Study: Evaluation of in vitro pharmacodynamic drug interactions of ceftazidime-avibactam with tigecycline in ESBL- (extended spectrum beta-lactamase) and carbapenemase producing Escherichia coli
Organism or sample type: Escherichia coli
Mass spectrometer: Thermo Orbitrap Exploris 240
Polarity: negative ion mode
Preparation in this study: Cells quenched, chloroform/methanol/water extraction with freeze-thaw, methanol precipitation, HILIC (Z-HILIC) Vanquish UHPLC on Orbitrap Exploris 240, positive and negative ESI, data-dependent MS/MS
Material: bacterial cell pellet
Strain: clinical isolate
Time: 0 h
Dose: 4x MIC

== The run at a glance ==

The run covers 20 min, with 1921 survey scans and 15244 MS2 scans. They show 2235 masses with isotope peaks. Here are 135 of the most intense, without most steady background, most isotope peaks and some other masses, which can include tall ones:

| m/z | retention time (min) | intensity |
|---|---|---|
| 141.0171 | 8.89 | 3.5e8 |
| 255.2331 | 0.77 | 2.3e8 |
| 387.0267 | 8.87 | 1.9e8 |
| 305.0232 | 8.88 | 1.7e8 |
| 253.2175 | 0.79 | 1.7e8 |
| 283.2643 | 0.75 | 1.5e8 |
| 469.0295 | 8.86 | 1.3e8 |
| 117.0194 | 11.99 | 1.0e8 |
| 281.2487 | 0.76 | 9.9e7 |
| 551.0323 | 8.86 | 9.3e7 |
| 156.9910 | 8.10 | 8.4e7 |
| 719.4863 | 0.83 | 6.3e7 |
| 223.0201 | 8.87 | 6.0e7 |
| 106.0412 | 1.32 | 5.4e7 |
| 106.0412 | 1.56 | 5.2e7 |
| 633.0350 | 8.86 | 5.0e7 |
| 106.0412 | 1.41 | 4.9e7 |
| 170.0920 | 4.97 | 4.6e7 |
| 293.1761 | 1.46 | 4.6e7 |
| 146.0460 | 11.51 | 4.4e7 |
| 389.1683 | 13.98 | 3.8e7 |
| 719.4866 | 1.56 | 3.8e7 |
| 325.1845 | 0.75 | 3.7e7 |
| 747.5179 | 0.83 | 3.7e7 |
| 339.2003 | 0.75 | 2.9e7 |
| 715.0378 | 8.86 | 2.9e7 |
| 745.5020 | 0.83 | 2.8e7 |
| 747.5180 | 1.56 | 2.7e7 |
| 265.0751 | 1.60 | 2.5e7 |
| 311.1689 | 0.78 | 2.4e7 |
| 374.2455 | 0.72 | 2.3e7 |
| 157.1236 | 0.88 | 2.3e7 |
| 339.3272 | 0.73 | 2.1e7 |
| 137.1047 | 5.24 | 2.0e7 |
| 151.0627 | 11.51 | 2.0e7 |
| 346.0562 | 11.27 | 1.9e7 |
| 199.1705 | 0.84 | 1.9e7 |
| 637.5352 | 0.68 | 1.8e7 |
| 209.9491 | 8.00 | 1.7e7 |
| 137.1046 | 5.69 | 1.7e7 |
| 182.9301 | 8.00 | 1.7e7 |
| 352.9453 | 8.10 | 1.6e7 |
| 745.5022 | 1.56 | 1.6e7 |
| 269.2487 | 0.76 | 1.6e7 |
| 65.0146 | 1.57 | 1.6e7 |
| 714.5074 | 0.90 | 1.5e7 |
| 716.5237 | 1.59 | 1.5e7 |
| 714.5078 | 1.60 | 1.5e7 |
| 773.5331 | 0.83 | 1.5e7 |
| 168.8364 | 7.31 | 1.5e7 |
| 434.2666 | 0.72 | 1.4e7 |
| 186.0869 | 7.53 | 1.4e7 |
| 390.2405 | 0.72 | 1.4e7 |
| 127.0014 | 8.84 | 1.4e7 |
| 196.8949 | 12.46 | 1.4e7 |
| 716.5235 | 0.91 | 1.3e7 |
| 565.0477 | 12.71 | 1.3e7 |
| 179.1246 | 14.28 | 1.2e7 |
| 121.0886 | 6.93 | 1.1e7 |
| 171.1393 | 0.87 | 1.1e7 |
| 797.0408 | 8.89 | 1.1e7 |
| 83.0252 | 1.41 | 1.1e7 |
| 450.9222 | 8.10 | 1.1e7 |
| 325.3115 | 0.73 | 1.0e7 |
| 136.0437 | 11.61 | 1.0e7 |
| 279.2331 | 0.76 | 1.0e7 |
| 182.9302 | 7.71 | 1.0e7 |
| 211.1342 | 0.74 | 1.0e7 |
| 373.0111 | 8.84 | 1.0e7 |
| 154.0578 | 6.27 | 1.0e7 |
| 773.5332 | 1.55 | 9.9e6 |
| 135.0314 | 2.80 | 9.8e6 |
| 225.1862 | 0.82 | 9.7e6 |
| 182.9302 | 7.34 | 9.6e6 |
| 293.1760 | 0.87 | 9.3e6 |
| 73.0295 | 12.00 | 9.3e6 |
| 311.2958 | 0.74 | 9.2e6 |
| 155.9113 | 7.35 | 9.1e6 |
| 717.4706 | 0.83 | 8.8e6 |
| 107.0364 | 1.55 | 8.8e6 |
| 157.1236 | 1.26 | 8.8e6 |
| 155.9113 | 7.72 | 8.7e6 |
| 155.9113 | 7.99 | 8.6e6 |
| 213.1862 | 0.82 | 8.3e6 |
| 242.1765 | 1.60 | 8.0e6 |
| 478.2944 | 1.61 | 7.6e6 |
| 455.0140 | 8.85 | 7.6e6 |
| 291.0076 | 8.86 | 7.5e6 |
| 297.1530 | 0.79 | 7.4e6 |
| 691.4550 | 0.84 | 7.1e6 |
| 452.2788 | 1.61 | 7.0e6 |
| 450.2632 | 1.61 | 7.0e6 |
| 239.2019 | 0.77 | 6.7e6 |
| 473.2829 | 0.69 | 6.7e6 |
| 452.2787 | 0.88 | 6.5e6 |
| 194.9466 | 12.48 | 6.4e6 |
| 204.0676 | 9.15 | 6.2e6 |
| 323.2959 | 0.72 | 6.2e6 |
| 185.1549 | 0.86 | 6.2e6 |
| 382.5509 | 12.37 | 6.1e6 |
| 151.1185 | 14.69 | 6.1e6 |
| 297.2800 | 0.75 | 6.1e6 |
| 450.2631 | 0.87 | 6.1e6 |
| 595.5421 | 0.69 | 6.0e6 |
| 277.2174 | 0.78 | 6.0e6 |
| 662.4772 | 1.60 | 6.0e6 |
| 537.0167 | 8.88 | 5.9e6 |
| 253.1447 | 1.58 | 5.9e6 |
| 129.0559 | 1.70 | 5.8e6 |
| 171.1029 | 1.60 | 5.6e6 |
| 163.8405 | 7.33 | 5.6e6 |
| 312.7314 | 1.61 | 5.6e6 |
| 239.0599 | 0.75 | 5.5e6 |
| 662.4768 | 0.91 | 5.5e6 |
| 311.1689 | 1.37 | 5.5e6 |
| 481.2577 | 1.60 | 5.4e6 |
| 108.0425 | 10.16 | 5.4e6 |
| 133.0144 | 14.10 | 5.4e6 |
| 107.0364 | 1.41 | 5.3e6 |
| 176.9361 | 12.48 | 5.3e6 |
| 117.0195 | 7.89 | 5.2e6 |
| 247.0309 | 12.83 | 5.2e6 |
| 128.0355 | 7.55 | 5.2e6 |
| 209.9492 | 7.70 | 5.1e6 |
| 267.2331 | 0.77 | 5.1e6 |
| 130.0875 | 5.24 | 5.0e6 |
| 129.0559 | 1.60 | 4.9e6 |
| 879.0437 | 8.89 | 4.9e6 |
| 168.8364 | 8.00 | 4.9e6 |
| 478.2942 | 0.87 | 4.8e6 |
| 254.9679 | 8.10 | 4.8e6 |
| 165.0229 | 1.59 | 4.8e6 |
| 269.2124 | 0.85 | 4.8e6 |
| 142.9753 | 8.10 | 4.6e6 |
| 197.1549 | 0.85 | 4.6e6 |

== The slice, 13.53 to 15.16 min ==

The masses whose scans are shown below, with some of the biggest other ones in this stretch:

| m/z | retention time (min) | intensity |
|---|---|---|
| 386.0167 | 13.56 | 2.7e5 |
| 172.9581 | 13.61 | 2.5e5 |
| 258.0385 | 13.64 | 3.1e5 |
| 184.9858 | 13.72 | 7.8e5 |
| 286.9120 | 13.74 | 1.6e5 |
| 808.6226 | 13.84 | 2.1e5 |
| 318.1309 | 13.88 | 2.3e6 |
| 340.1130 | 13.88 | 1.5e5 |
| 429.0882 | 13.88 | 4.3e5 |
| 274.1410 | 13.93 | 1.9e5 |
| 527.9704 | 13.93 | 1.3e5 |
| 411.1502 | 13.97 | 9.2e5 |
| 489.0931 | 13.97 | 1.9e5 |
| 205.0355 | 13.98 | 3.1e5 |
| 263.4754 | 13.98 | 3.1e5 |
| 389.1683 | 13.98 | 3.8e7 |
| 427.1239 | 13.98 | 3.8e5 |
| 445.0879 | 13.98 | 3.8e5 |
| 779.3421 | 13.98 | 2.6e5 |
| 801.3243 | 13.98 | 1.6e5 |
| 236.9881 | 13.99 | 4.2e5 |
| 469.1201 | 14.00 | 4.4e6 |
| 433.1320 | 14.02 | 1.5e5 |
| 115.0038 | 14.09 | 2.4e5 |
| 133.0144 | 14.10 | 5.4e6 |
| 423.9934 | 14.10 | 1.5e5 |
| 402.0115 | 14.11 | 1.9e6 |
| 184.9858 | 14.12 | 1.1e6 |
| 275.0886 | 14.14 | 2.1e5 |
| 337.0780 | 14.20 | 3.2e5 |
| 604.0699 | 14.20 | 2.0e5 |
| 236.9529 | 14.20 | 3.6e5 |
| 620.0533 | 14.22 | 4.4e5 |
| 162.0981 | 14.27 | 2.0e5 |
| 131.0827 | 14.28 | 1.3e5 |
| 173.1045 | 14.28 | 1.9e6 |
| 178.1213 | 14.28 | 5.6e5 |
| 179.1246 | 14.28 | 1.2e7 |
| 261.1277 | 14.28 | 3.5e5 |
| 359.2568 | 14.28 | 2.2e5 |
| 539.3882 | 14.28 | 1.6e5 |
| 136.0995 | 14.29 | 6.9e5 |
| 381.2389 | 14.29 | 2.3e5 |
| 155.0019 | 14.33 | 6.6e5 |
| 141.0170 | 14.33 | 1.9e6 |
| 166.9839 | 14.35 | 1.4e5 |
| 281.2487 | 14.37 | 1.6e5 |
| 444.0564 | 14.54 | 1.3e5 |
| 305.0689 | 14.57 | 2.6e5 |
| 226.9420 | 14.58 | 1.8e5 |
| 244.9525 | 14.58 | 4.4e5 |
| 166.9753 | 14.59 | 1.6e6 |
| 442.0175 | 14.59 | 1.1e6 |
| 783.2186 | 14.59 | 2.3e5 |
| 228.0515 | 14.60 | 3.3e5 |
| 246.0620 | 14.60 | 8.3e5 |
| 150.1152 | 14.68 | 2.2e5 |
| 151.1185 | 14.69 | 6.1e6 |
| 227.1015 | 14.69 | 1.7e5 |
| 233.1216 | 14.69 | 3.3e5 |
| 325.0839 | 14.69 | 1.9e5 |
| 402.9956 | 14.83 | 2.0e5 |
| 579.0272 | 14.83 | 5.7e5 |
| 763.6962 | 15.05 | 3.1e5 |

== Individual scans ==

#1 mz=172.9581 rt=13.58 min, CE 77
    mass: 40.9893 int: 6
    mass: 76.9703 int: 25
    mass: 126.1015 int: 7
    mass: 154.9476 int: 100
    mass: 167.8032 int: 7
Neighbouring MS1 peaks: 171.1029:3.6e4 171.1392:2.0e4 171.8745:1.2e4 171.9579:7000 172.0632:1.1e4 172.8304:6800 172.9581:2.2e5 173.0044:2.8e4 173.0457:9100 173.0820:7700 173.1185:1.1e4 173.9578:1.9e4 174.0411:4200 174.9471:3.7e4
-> Likely inorganic or metal-containing ion. Estimated probability 0.65.

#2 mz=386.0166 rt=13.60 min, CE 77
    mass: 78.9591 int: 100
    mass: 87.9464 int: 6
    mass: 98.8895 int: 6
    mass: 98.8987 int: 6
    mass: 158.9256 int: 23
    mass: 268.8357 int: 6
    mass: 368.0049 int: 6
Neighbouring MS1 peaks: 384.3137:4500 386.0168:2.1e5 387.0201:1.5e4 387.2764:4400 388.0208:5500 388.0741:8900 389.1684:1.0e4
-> Tentatively 2'-deoxycytidine 5'-diphosphate, Nc1ccn(C2CC(O)C(COP(=O)(O)OP(=O)(O)O)O2)c(=O)n1 (C9H15N3O10P2, [M-H]-). Estimated probability 0.66. Class: Pyrimidine nucleotides.
Peak formulas, by exact mass:
- m/z 78.9591 O3P-
- m/z 368.0049 C9H12N3O9P2- loss of H2O
Chance of each structure for C9H15N3O10P2 [M-H]-:
- 2'-deoxycytidine 5'-diphosphate, Nc1ccn(C2CC(O)C(COP(=O)(O)OP(=O)(O)O)O2)c(=O)n1 (0.66)
- other (0.34)

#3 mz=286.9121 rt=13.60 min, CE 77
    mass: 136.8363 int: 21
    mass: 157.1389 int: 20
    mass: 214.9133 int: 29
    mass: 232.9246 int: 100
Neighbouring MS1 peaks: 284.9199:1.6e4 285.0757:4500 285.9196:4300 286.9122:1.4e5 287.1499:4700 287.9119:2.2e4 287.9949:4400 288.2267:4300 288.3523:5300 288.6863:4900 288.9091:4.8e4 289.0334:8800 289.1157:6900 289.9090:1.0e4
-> Likely inorganic or metal-containing ion. Estimated probability 0.65.

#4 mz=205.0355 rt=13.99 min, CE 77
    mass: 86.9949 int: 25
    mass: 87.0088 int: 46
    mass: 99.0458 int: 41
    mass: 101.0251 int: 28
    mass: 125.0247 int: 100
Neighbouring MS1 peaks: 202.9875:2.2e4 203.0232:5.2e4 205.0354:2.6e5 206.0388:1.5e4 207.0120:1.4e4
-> Likely formula C7H10O7 ([M-H]-, ion C7H9O7-). Estimated probability 0.98.
Peak formulas, by exact mass:
- m/z 87.0088 C3H3O3-
- m/z 99.0458 C5H7O2-
- m/z 101.0251 C4H5O3-
- m/z 125.0247 C6H5O3- loss of CH4O4
Chance of each structure for C7H10O7 [M-H]-:
- Homocitric acid, O=C(O)CCC(O)(CC(=O)O)C(=O)O (0.41)
- 2-methylcitrate, CC(C(=O)O)C(O)(CC(=O)O)C(=O)O (0.14)
- 3-(carboxymethyl)-3-hydroxypentanedioic acid, O=C(O)CC(O)(CC(=O)O)CC(=O)O (0.08)
- 2-methylisocitrate, CC(O)(C(=O)O)C(CC(=O)O)C(=O)O (0.04)
- other (0.33)

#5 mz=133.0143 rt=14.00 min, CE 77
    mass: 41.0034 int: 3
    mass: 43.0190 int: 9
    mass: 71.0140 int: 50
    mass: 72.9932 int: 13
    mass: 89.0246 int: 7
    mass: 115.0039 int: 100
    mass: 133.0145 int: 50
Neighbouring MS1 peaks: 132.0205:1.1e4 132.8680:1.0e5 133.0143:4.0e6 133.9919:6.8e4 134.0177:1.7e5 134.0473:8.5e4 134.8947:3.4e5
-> C4H6O5, seen as [M-H]-. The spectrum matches Malic acid, O=C(O)CC(O)C(=O)O (MSI level 2).
Peak formulas, by exact mass:
- m/z 41.0034 C2HO- loss of C2H4O4
- m/z 43.0190 C2H3O- loss of C2H2O4
- m/z 71.0140 C3H3O2- loss of CH2O3
- m/z 72.9932 C2HO3- loss of C2H4O2
- m/z 89.0246 C3H5O3- loss of CO2
- m/z 115.0039 C4H3O4- loss of H2O
- m/z 133.0145 C4H5O5- precursor

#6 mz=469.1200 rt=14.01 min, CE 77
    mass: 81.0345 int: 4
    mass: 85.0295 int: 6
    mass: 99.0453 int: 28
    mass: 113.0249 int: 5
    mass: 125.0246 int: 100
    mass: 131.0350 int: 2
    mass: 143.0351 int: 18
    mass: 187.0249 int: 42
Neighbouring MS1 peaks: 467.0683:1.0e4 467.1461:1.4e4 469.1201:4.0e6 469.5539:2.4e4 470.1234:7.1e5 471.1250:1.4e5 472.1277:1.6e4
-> Tentative composition C17H25O15-. Estimated probability 0.81.
Peak formulas, by exact mass:
- m/z 85.0295 C4H5O2-
- m/z 99.0453 C5H7O2-
- m/z 113.0249 C5H5O3-
- m/z 125.0246 C6H5O3-
- m/z 143.0351 C6H7O4-
- m/z 187.0249 C7H7O6-

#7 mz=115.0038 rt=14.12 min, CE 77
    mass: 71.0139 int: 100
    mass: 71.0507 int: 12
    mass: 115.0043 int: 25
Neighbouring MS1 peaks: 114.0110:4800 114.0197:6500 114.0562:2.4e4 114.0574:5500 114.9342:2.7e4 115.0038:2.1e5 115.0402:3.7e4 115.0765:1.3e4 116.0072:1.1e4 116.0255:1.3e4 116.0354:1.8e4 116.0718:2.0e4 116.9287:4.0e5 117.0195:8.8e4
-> Likely formula C4H4O4 ([M-H]-, ion C4H3O4-). Estimated probability 0.99.
Peak formulas, by exact mass:
- m/z 71.0139 C3H3O2- loss of CO2
- m/z 115.0043 C4H3O4- precursor
Chance of each structure for C4H4O4 [M-H]-:
- Fumaric acid, O=C(O)C=CC(=O)O (0.41)
- other (0.59)

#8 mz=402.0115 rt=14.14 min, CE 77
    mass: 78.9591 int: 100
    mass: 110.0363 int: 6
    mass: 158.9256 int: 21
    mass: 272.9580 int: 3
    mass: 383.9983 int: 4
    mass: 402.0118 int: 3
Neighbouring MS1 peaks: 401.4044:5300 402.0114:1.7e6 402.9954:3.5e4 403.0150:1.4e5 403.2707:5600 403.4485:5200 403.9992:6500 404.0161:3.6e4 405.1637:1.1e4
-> Level 2: Cytidine 5'-diphosphate | C9H15N3O11P2 | [M-H]- | N=c1ccn(C2OC(COP(=O)(O)OP(=O)(O)O)C(O)C2O)c(O)n1.
Peak formulas, by exact mass:
- m/z 78.9591 O3P- metaphosphate
- m/z 110.0363 C4H4N3O- from *n1ccc(=N)nc1O
- m/z 272.9580 C5H7O9P2-
- m/z 402.0118 C9H14N3O11P2- precursor

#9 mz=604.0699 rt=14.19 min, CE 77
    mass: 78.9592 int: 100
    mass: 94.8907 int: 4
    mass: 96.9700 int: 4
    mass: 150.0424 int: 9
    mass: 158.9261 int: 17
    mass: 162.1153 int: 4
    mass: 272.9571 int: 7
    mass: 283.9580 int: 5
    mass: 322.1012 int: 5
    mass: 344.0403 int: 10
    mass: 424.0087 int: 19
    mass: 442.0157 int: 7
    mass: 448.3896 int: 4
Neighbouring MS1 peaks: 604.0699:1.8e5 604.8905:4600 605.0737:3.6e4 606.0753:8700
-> C16H25N5O16P2, seen as [M-H]-. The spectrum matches Guanosine diphosphate mannose, N=c1nc(O)c2ncn(C3OC(COP(=O)(O)OP(=O)(O)OC4OC(CO)C(O)C(O)C4O)C(O)C3O)c2[nH]1 (MSI level 2). Isomers are not excluded.
Peak formulas, by exact mass:
- m/z 78.9592 O3P-
- m/z 96.9700 H2O4P-
- m/z 150.0424 C5H4N5O-
- m/z 272.9571 C5H7O9P2-
- m/z 344.0403 C10H11N5O7P-
- m/z 424.0087 C12H14N2O11P2-•

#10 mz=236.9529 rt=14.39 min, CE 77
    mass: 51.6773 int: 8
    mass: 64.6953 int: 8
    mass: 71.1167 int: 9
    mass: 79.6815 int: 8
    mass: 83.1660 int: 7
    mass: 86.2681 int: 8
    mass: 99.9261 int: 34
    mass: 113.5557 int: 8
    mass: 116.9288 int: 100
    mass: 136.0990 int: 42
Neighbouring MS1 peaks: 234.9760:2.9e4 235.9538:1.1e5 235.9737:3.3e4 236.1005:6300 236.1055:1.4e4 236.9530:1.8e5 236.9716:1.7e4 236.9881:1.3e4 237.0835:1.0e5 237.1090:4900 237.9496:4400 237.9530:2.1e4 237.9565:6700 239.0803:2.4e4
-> Likely inorganic or metal-containing ion. A better scan would help confirm this. Estimated probability 0.78.

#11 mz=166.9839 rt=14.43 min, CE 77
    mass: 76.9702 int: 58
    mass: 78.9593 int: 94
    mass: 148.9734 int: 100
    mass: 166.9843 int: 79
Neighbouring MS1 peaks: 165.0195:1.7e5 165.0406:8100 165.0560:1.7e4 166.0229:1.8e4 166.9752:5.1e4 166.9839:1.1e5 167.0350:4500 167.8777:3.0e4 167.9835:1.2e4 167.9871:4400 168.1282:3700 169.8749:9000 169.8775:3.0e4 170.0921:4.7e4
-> Composition C4H7O3S2-; not identified further. A better scan would help confirm this. Estimated probability 0.94.
Peak formulas, by exact mass:
- m/z 76.9702 CHO2S- loss of C3H6OS
- m/z 148.9734 C4H5O2S2- loss of H2O
- m/z 166.9843 C4H7O3S2- precursor
Chance of each structure for C4H8O3S2 [M-H]-:
- 2,3-bis(sulfanyl)oxolane-2,4-diol, OC1COC(O)(S)C1S (0.06)
- CSS(=O)(=O)C=CCO (in silico) (0.06)
- other (0.88)

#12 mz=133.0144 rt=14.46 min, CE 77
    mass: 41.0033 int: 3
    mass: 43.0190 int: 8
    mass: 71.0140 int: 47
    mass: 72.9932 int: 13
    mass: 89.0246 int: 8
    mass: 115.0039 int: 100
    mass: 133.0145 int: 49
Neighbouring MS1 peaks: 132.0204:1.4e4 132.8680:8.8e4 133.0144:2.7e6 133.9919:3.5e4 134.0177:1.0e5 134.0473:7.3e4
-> [M-H]- of Malic acid (C4H6O5); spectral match. C(=O)(O)CC(O)C(=O)O.
Peak formulas, by exact mass:
- m/z 41.0033 C2HO- loss of C2H4O4
- m/z 43.0190 C2H3O- loss of C2H2O4
- m/z 71.0140 C3H3O2- loss of CH2O3
- m/z 72.9932 C2HO3- loss of C2H4O2
- m/z 89.0246 C3H5O3- loss of CO2
- m/z 115.0039 C4H3O4- loss of H2O
- m/z 133.0145 C4H5O5- precursor

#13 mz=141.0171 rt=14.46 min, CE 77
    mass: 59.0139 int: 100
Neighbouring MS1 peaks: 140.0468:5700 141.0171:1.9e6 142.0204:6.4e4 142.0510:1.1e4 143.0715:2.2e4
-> Tentative composition C4H6NaO4-. This ion alone may not settle the call. Estimated probability 0.76.
Peak formulas, by exact mass:
- m/z 59.0139 C2H3O2- loss of C2H3NaO2

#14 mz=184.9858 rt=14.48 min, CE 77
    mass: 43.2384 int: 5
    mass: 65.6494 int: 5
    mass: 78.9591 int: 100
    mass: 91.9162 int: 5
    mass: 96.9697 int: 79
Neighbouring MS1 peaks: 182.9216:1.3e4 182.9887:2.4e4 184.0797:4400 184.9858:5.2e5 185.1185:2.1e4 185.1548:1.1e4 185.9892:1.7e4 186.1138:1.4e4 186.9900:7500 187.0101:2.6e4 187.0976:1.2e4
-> [M-H]- of C3H7O7P; a weak lead is 3-phosphoglyceric acid, O=C(O)C(O)COP(=O)(O)O or something close to it. Estimated probability 0.52.
Peak formulas, by exact mass:
- m/z 78.9591 O3P-
- m/z 96.9697 H2O4P- loss of C3H4O3
Chance of each structure for C3H7O7P [M-H]-:
- 3-phosphoglyceric acid, O=C(O)C(O)COP(=O)(O)O (0.48)
- 2-phosphoglyceric acid, O=C(O)C(CO)OP(=O)(O)O (0.27)
- (3-hydroperoxy-2-oxopropyl) dihydrogen phosphate, O=C(COO)COP(=O)(O)O (0.04)
- other (0.21)

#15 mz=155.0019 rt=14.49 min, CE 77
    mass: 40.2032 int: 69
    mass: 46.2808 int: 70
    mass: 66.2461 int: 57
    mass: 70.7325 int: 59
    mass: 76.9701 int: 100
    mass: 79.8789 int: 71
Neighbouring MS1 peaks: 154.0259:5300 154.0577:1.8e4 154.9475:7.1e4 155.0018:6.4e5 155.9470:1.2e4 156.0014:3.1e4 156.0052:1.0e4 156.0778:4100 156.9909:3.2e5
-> Composition C3H7O5S-; not identified further. A better scan would help confirm this.

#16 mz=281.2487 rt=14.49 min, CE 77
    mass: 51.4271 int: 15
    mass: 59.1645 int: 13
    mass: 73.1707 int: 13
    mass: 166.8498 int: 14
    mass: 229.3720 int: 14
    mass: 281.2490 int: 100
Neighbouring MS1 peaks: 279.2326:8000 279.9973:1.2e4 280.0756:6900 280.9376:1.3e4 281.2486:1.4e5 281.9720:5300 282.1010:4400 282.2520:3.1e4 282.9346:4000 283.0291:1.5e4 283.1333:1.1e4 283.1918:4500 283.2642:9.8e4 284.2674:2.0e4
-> Composition C18H33O2-; not identified further. A better scan would help confirm this.

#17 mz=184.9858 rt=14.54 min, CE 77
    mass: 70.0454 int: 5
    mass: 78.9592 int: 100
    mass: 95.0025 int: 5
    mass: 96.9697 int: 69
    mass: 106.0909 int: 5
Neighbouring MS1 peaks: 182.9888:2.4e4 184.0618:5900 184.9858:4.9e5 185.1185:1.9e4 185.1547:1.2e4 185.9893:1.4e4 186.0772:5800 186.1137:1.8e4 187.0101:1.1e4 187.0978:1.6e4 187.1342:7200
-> Likely formula C3H7O7P ([M-H]-, ion C3H6O7P-). Estimated probability 1.00.
Peak formulas, by exact mass:
- m/z 78.9592 O3P-
- m/z 96.9697 H2O4P- loss of C3H4O3

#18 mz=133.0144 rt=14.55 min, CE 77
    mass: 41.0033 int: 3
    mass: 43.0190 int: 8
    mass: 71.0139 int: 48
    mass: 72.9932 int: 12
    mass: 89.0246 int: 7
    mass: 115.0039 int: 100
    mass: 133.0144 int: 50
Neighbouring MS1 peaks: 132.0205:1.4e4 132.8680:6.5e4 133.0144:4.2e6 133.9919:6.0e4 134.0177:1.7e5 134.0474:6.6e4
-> Neutral formula C4H6O5 ([M-H]-); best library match Malic acid, SMILES O=C(O)CC(O)C(=O)O.
Peak formulas, by exact mass:
- m/z 41.0033 C2HO- loss of C2H4O4
- m/z 43.0190 C2H3O- loss of C2H2O4
- m/z 71.0139 C3H3O2- loss of CH2O3
- m/z 72.9932 C2HO3- loss of C2H4O2
- m/z 89.0246 C3H5O3- loss of CO2
- m/z 115.0039 C4H3O4- loss of H2O
- m/z 133.0144 C4H5O5- precursor

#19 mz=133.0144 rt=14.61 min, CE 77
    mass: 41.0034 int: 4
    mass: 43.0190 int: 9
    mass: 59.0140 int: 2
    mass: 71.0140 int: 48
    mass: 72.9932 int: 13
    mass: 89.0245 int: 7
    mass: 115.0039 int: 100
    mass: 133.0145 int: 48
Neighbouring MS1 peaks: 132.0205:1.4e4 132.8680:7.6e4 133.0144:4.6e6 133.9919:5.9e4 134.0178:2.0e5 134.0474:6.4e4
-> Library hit: Malic acid; C4H6O5; [M-H]-; O=C(O)CC(O)C(=O)O.
Peak formulas, by exact mass:
- m/z 41.0034 C2HO- loss of C2H4O4
- m/z 43.0190 C2H3O- loss of C2H2O4
- m/z 59.0140 C2H3O2- acetate or sugar cross-ring ion
- m/z 71.0140 C3H3O2- loss of CH2O3
- m/z 72.9932 C2HO3- loss of C2H4O2
- m/z 89.0245 C3H5O3- loss of CO2
- m/z 115.0039 C4H3O4- loss of H2O
- m/z 133.0145 C4H5O5- precursor

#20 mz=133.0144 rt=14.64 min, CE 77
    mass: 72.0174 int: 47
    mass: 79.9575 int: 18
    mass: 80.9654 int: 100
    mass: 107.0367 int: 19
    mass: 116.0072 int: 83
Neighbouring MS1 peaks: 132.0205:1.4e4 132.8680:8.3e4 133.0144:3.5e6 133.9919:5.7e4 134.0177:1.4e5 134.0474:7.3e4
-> Likely formula C4H6O5 ([M-H]-, ion C4H5O5-). Much of the strong signal is not assigned to this ion.

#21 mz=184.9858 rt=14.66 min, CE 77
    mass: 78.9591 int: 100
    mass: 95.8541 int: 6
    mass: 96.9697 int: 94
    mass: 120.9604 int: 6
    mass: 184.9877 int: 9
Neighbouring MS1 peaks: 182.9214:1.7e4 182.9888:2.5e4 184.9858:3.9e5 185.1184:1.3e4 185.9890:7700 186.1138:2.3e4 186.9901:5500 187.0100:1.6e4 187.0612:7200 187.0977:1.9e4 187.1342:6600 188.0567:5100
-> [M-H]- of C3H7O7P; a weak lead is 3-phosphoglyceric acid, O=C(O)C(O)COP(=O)(O)O or something close to it. Estimated probability 0.52.
Peak formulas, by exact mass:
- m/z 78.9591 O3P-
- m/z 96.9697 H2O4P- loss of C3H4O3
- m/z 184.9877 C3H6O7P- precursor
Chance of each structure for C3H7O7P [M-H]-:
- 3-phosphoglyceric acid, O=C(O)C(O)COP(=O)(O)O (0.38)
- 2-phosphoglyceric acid, O=C(O)C(CO)OP(=O)(O)O (0.22)
- 1-phosphonooxyethyl hydrogen carbonate, CC(OC(=O)O)OP(=O)(O)O (0.03)
- other (0.37)

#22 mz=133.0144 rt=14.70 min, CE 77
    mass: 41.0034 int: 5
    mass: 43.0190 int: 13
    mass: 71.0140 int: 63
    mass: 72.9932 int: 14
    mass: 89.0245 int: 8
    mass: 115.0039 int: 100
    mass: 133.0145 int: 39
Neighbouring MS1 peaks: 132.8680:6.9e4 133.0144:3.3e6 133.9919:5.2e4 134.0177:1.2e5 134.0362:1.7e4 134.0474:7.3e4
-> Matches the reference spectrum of Malic acid. Formula C4H6O5, ion [M-H]-, structure O=C(O)CC(O)C(=O)O.
Peak formulas, by exact mass:
- m/z 41.0034 C2HO- loss of C2H4O4
- m/z 43.0190 C2H3O- loss of C2H2O4
- m/z 71.0140 C3H3O2- loss of CH2O3
- m/z 72.9932 C2HO3- loss of C2H4O2
- m/z 89.0245 C3H5O3- loss of CO2
- m/z 115.0039 C4H3O4- loss of H2O
- m/z 133.0145 C4H5O5- precursor

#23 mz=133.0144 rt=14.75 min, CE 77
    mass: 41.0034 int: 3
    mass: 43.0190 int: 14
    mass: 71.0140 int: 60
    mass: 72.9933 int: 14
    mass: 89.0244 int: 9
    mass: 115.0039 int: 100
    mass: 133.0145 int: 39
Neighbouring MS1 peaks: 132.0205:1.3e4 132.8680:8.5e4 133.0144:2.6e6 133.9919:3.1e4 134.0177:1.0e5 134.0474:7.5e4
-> Putatively Malic acid (C4H6O5, [M-H]-): O=C(O)CC(O)C(=O)O.
Peak formulas, by exact mass:
- m/z 41.0034 C2HO- loss of C2H4O4
- m/z 43.0190 C2H3O- loss of C2H2O4
- m/z 71.0140 C3H3O2- loss of CH2O3
- m/z 72.9933 C2HO3- loss of C2H4O2
- m/z 89.0244 C3H5O3- loss of CO2
- m/z 115.0039 C4H3O4- loss of H2O
- m/z 133.0145 C4H5O5- precursor

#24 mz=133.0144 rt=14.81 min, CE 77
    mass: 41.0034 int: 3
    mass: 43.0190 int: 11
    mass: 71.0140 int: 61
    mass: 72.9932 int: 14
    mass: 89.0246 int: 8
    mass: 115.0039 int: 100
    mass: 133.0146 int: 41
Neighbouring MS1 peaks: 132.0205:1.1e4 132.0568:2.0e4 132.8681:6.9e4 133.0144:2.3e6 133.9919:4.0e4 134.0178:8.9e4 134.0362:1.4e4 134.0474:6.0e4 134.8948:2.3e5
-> [M-H]-, C4H6O5, O=C(O)CC(O)C(=O)O, Malic acid [level 2].
Peak formulas, by exact mass:
- m/z 41.0034 C2HO- loss of C2H4O4
- m/z 43.0190 C2H3O- loss of C2H2O4
- m/z 71.0140 C3H3O2- loss of CH2O3
- m/z 72.9932 C2HO3- loss of C2H4O2
- m/z 89.0246 C3H5O3- loss of CO2
- m/z 115.0039 C4H3O4- loss of H2O
- m/z 133.0146 C4H5O5- precursor

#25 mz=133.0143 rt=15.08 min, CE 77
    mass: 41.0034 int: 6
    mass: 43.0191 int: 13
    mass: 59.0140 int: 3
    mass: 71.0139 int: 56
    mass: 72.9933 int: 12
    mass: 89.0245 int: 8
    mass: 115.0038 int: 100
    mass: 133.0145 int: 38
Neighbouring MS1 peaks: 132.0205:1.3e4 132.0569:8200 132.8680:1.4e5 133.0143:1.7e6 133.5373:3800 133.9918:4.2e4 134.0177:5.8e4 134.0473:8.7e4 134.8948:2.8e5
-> Malic acid, C4H6O5, [M-H]-, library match (level 2). SMILES O=C(O)CC(O)C(=O)O.
Peak formulas, by exact mass:
- m/z 41.0034 C2HO- loss of C2H4O4
- m/z 43.0191 C2H3O- loss of C2H2O4
- m/z 59.0140 C2H3O2- acetate or sugar cross-ring ion
- m/z 71.0139 C3H3O2- loss of CH2O3
- m/z 72.9933 C2HO3- loss of C2H4O2
- m/z 89.0245 C3H5O3- loss of CO2
- m/z 115.0038 C4H3O4- loss of H2O
- m/z 133.0145 C4H5O5- precursor

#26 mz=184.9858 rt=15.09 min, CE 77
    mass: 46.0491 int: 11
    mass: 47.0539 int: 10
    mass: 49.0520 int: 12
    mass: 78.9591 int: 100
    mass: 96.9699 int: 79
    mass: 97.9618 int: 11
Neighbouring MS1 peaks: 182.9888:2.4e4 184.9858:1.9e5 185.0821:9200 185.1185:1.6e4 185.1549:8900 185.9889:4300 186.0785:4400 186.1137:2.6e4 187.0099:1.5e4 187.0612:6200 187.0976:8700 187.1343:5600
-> Likely formula C3H7O7P ([M-H]-, ion C3H6O7P-). Estimated probability 0.95.
Peak formulas, by exact mass:
- m/z 78.9591 O3P-
- m/z 96.9699 H2O4P- loss of C3H4O3
Chance of each structure for C3H7O7P [M-H]-:
- 3-phosphoglyceric acid, O=C(O)C(O)COP(=O)(O)O (0.08)
- 2-phosphoglyceric acid, O=C(O)C(CO)OP(=O)(O)O (0.08)
- other (0.84)

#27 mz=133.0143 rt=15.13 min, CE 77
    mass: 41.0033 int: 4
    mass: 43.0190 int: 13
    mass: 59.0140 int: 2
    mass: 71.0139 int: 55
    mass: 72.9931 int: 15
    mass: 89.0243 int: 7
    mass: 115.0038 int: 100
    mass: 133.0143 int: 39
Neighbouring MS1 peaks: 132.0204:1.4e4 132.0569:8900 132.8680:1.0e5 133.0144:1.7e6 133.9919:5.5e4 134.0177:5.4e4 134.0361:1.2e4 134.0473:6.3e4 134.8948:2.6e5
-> Putatively Malic acid (C4H6O5, [M-H]-): O=C(O)CC(O)C(=O)O.
Peak formulas, by exact mass:
- m/z 41.0033 C2HO- loss of C2H4O4
- m/z 43.0190 C2H3O- loss of C2H2O4
- m/z 59.0140 C2H3O2- acetate or sugar cross-ring ion
- m/z 71.0139 C3H3O2- loss of CH2O3
- m/z 72.9931 C2HO3- loss of C2H4O2
- m/z 89.0243 C3H5O3- loss of CO2
- m/z 115.0038 C4H3O4- loss of H2O
- m/z 133.0143 C4H5O5- precursor

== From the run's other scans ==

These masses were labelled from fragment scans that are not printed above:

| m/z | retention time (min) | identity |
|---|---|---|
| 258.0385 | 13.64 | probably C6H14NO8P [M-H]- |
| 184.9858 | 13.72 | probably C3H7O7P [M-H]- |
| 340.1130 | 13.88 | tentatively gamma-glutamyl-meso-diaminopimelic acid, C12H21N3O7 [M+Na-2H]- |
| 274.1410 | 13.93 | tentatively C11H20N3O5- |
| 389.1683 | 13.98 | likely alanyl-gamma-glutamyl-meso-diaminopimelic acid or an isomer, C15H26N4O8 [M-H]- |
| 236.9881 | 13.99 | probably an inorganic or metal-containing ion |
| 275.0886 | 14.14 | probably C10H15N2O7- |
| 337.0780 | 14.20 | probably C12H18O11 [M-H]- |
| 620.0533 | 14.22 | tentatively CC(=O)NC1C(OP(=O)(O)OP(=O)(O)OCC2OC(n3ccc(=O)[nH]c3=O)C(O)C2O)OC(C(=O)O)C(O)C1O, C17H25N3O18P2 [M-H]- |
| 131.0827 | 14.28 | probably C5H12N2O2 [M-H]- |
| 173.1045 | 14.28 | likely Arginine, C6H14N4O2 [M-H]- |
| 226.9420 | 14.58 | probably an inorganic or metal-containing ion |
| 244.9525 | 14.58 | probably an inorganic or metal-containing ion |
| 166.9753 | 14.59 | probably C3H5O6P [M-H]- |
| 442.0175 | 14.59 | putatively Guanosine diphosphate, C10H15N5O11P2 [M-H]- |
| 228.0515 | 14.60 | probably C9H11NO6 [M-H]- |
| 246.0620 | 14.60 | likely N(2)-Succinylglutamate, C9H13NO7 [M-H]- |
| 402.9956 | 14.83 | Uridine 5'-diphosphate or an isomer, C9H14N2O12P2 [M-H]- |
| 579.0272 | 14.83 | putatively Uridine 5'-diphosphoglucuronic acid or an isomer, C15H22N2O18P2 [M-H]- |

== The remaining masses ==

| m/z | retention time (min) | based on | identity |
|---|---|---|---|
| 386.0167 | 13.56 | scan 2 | tentatively 2'-deoxycytidine 5'-diphosphate, C9H15N3O10P2 [M-H]- |
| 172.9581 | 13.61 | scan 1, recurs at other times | probably an inorganic or metal-containing ion (perhaps background, or a peak's tail) |
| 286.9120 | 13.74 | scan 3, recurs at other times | probably an inorganic or metal-containing ion (perhaps background, or a peak's tail) |
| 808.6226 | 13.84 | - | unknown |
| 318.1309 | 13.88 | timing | probably [M-H]- of the molecule that gives 340.1130 (tentatively gamma-glutamyl-meso-diaminopimelic acid) |
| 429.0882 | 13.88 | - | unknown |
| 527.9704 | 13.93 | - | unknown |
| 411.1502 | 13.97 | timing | probably [M+Na-2H]- of the molecule that gives 389.1683 (C15H26N4O8) |
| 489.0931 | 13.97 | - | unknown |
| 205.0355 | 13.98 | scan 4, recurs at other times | probably C7H10O7 [M-H]- (perhaps background, or a peak's tail) |
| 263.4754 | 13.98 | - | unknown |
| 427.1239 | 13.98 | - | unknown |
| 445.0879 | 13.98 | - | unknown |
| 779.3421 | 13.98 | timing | probably [2M-H]- of the molecule that gives 389.1683 (C15H26N4O8) |
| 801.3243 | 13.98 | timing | probably [2M+Na-2H]- of the molecule that gives 389.1683 (C15H26N4O8) |
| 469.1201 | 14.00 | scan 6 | tentatively C17H25O15- |
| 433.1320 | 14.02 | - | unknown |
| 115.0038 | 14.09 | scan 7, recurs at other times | probably C4H4O4 [M-H]- (perhaps background, or a peak's tail) |
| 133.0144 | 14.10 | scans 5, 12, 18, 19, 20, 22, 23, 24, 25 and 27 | putatively Malic acid, C4H6O5 [M-H]- |
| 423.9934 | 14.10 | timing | probably [M+Na-2H]- of the molecule that gives 402.0115 (putatively Cytidine 5'-diphosphate) |
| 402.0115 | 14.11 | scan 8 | putatively Cytidine 5'-diphosphate, C9H15N3O11P2 [M-H]- |
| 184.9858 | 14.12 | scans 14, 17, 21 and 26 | tentatively 3-phosphoglyceric acid or an isomer, C3H7O7P [M-H]- |
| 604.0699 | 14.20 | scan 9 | putatively Guanosine diphosphate mannose or an isomer, C16H25N5O16P2 [M-H]- |
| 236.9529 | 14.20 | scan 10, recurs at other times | probably an inorganic or metal-containing ion (perhaps background, or a peak's tail) |
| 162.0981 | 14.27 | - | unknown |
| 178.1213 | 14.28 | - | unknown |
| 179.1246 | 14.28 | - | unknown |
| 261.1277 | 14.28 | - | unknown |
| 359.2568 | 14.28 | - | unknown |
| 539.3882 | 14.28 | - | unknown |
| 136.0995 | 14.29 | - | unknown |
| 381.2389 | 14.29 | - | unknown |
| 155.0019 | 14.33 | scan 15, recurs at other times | probably C3H7O5S- (perhaps background, or a peak's tail) |
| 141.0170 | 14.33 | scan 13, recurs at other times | tentatively C4H6NaO4- (perhaps background, or a peak's tail) |
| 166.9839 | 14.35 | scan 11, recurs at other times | probably C4H7O3S2- (perhaps background, or a peak's tail) |
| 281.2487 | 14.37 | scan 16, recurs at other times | probably C18H33O2- (perhaps background, or a peak's tail) |
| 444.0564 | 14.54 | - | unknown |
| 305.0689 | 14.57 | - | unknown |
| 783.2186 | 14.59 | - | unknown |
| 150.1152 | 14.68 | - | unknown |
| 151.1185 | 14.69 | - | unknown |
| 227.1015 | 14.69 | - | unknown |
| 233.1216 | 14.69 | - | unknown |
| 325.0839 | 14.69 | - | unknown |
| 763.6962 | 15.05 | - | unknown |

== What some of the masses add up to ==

- At 13.88 min, 2 masses probably come from one molecule, tentatively gamma-glutamyl-meso-diaminopimelic acid (C12H21N3O7): 340.1130 [M+Na-2H]- and 318.1309 [M-H]-.
- At 13.98 min, 4 masses probably come from one molecule, likely alanyl-gamma-glutamyl-meso-diaminopimelic acid or an isomer (C15H26N4O8): 389.1683 [M-H]-, 411.1502 [M+Na-2H]-, 779.3421 [2M-H]- and 801.3243 [2M+Na-2H]-.
- At 14.11 min, 2 masses probably come from one molecule, putatively Cytidine 5'-diphosphate (C9H15N3O11P2): 402.0115 [M-H]- and 423.9934 [M+Na-2H]-.